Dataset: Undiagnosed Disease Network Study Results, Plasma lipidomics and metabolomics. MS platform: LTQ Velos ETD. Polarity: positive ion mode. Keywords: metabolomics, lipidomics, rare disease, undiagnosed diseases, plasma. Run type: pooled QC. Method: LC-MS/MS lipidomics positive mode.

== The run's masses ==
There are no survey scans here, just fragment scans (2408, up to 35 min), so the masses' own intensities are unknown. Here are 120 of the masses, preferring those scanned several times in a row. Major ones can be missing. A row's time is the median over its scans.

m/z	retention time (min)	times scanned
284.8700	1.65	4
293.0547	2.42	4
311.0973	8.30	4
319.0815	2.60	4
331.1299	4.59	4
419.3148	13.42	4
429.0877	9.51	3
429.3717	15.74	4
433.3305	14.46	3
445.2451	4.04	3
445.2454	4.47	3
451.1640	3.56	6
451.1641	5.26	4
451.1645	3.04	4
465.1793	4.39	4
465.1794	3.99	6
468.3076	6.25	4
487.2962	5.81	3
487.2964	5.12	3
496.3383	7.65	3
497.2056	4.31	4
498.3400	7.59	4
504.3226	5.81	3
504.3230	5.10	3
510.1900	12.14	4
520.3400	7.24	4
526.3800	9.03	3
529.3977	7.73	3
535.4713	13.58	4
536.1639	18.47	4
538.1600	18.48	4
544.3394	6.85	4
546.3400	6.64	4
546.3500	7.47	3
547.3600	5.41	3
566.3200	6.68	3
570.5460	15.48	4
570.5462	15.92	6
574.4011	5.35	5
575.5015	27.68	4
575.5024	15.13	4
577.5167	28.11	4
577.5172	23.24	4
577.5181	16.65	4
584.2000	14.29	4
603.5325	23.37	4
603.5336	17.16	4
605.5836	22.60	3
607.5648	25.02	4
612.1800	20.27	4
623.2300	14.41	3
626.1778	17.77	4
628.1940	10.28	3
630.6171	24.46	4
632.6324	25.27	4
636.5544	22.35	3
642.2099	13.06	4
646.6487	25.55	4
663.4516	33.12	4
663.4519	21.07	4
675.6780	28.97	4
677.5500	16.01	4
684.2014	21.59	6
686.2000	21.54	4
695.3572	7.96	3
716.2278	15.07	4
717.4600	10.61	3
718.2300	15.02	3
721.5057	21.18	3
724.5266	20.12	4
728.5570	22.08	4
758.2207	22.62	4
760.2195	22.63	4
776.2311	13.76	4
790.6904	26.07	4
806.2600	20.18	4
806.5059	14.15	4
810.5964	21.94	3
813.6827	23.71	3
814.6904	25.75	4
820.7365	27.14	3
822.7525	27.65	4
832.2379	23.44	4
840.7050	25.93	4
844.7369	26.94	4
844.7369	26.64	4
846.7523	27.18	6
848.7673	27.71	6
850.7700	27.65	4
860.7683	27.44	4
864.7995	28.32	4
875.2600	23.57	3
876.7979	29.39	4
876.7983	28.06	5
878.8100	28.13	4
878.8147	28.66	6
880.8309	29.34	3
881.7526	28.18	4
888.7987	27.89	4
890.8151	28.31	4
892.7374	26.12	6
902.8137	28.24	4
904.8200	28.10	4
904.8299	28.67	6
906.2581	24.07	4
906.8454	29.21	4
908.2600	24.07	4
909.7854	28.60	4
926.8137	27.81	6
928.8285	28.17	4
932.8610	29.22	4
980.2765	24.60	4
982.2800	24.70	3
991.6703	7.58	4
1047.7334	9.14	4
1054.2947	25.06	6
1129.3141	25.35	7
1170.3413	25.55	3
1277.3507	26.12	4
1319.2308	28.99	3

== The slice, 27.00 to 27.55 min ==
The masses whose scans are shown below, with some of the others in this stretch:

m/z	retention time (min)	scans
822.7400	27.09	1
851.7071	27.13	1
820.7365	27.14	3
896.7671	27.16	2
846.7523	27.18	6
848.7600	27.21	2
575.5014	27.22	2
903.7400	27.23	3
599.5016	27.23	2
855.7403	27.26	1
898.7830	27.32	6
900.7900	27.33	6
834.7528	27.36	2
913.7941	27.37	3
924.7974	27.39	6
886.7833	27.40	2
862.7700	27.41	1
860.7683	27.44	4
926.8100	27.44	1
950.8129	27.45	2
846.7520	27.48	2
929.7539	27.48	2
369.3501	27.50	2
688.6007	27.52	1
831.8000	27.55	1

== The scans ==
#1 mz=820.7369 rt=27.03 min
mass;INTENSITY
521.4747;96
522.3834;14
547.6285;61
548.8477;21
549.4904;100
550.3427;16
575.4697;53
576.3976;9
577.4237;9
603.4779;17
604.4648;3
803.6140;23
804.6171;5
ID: Best ion formula, uncertain: C51H98NO6+.

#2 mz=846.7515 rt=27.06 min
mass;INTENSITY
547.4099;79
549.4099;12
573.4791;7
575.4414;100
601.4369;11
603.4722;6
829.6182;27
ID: Best ion formula, uncertain: C53H100NO6+. This scan alone may not settle the call. Some main peaks are unassigned, so the spectrum may be mixed.

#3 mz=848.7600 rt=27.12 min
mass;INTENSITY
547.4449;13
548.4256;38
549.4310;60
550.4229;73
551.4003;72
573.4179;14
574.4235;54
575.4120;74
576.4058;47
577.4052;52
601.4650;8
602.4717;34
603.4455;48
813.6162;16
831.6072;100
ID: Best ion formula, uncertain: C53H100NO6+. What was isolated is the M+2 isotope of that ion.

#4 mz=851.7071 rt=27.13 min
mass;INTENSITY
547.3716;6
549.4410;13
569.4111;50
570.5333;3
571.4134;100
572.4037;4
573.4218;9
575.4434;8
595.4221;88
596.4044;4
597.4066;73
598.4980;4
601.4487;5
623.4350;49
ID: Ion formula C53H96NaO6+; adduct and structure open. This scan alone may not settle the call. Some main peaks are unassigned, so the spectrum may be mixed.

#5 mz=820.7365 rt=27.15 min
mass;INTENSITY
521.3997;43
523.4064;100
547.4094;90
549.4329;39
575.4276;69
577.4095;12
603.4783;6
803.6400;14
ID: Ion formula C51H98NO6+; adduct and structure open. This scan alone may not settle the call. Some main peaks are unassigned, so the spectrum may be mixed.

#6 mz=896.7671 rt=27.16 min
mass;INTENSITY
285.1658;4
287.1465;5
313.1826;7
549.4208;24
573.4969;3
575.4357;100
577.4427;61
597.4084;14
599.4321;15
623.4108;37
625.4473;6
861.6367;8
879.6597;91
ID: Best ion formula, uncertain: C57H102NO6+.

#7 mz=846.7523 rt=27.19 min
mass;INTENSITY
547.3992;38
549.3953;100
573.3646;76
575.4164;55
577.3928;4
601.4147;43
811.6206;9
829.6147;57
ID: Ion formula C53H100NO6+; adduct and structure open. This scan alone may not settle the call. Some main peaks are unassigned, so the spectrum may be mixed.

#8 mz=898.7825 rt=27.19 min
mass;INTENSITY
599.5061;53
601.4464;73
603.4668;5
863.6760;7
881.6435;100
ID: Best ion formula, uncertain: C57H104NO6+.

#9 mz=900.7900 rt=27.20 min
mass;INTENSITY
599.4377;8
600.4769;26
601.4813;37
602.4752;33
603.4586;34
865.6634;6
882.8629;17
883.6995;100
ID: Best ion formula, uncertain: C57H104NO6+. What was isolated is the M+2 isotope of that ion. Estimated probability 0.68.

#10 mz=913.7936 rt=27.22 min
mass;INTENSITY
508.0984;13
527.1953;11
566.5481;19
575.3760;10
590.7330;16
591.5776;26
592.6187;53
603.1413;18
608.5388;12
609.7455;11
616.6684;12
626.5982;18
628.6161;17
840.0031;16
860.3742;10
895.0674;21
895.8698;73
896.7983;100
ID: Best ion formula, uncertain: C57H105N2O6+. This ion alone may not settle the call.

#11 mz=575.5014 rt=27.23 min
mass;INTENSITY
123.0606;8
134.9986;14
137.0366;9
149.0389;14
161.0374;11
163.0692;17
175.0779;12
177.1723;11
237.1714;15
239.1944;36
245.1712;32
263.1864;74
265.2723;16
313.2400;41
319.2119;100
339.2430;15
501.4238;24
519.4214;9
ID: Ion formula C37H67O4+; adduct and structure open. This scan alone may not settle the call. Some main peaks are unassigned, so the spectrum may be mixed.

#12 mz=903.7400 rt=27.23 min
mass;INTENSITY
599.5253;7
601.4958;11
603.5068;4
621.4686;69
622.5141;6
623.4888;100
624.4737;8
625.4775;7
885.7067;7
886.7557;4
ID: Ion formula C57H100NaO6+; adduct and structure open. This scan alone may not settle the call. Some main peaks are unassigned, so the spectrum may be mixed.

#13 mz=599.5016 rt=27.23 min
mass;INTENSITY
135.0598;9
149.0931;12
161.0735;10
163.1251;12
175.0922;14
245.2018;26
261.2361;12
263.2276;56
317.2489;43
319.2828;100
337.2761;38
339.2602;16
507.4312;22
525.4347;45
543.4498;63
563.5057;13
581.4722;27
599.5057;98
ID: Best ion formula, uncertain: C39H67O4+.

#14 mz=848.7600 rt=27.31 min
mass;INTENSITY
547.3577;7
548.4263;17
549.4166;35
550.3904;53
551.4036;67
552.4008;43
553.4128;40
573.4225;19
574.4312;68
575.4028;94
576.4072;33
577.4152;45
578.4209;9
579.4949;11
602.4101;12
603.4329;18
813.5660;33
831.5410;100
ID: Best ion formula, uncertain: C53H100NO6+. What was isolated is the M+2 isotope of that ion.

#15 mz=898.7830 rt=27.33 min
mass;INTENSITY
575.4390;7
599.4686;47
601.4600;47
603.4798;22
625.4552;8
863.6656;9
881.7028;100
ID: Best ion formula, uncertain: C57H104NO6+. This scan alone may not settle the call. Some main peaks are unassigned, so the spectrum may be mixed.

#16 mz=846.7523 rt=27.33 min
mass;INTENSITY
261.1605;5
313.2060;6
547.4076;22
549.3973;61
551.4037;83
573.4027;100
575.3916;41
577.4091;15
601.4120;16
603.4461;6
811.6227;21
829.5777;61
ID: Best ion formula, uncertain: C53H100NO6+. Some main peaks are unassigned, so the spectrum may be mixed.

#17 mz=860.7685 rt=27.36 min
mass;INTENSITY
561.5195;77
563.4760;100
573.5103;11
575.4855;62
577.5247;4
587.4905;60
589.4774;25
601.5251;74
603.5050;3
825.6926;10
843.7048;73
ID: Ion formula C54H102NO6+; adduct and structure open.

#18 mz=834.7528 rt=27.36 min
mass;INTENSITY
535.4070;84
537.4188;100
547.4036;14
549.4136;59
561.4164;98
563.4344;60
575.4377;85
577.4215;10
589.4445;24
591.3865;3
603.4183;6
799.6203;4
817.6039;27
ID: Ion formula C52H100NO6+; adduct and structure open. This scan alone may not settle the call. Some main peaks are unassigned, so the spectrum may be mixed.

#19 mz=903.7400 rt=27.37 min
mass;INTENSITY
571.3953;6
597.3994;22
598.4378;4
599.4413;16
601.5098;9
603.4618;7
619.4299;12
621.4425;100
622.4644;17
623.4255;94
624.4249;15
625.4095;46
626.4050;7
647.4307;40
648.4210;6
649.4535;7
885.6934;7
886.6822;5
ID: Ion formula C57H100NaO6+; adduct and structure open. This scan alone may not settle the call.

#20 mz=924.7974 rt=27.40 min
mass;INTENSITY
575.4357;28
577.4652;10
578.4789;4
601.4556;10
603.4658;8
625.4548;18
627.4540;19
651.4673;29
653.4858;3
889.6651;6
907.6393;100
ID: Ion formula C59H106NO6+; adduct and structure open. This scan alone may not settle the call. Some main peaks are unassigned, so the spectrum may be mixed.

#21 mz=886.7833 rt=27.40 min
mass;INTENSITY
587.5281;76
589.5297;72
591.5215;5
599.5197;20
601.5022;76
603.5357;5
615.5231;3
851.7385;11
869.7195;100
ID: Best ion formula, uncertain: C56H104NO6+.

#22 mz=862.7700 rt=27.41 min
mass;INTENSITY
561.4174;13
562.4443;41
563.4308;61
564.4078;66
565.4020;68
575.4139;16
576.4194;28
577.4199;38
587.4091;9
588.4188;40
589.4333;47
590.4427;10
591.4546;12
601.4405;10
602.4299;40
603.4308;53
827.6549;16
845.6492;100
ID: Best ion formula, uncertain: C54H102NO6+. What was isolated is the M+2 isotope of that ion.

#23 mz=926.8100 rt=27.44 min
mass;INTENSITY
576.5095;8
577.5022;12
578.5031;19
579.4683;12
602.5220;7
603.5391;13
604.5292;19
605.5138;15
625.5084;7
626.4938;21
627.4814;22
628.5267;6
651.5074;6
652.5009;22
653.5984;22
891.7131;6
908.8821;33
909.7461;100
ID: Best ion formula, uncertain: C59H106NO6+. What was isolated is the M+2 isotope of that ion.

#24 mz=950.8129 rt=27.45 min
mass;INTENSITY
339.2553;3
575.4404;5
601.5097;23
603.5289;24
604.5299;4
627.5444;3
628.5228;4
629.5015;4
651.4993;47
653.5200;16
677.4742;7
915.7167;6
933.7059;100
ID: Ion formula C61H108NO6+; adduct and structure open. This scan alone may not settle the call.

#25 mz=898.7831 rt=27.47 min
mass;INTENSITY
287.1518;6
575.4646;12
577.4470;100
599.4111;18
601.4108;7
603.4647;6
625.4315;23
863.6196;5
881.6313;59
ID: Best ion formula, uncertain: C57H104NO6+. Estimated probability 0.62.

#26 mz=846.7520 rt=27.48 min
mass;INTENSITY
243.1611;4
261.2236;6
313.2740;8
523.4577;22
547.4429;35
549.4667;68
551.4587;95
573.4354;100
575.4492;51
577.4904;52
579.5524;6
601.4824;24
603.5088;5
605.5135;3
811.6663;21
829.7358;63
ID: Best ion formula, uncertain: C53H100NO6+. Some main peaks are unassigned, so the spectrum may be mixed.

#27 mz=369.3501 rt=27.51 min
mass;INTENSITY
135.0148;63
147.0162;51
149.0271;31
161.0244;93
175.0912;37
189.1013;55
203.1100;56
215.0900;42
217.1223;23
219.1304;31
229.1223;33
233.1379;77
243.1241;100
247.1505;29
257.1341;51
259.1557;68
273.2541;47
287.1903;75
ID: Ion formula C27H45+; adduct and structure open. This scan alone may not settle the call. Some main peaks are unassigned, so the spectrum may be mixed.

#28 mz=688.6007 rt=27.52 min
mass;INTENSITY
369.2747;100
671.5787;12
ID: Best ion formula, uncertain: C47H78NO2+. This scan alone may not settle the call. Some main peaks are unassigned, so the spectrum may be mixed.

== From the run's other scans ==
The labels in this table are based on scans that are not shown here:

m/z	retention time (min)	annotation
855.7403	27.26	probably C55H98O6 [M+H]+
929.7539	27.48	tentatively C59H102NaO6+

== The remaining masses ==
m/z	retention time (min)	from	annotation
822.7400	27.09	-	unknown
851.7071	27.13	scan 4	probably C53H96NaO6+ (the spectrum may be mixed)
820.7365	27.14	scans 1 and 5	tentatively C51H98NO6+
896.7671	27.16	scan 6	tentatively C57H102NO6+
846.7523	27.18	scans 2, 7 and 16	tentatively C53H100NO6+ (the spectrum may be mixed)
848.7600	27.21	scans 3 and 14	perhaps an isotope peak of C53H100NO6+
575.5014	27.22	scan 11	probably C37H67O4+ (the spectrum may be mixed)
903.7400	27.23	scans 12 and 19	probably C57H100NaO6+ (the spectrum may be mixed)
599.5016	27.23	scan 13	tentatively C39H67O4+
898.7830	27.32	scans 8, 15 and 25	tentatively C57H104NO6+
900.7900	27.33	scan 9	perhaps an isotope peak of C57H104NO6+
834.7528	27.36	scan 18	probably C52H100NO6+ (the spectrum may be mixed)
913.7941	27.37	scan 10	tentatively C57H105N2O6+
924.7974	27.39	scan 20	probably C59H106NO6+ (the spectrum may be mixed)
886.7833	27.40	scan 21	tentatively C56H104NO6+
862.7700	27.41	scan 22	perhaps an isotope peak of C54H102NO6+
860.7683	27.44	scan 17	probably C54H102NO6+
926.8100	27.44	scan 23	perhaps an isotope peak of C59H106NO6+
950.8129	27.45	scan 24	probably C61H108NO6+
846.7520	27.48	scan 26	tentatively C53H100NO6+ (the spectrum may be mixed)
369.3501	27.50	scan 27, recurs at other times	probably C27H45+ (the spectrum may be mixed) (perhaps background, or a peak's tail)
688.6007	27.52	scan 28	tentatively C47H78NO2+ (the spectrum may be mixed)
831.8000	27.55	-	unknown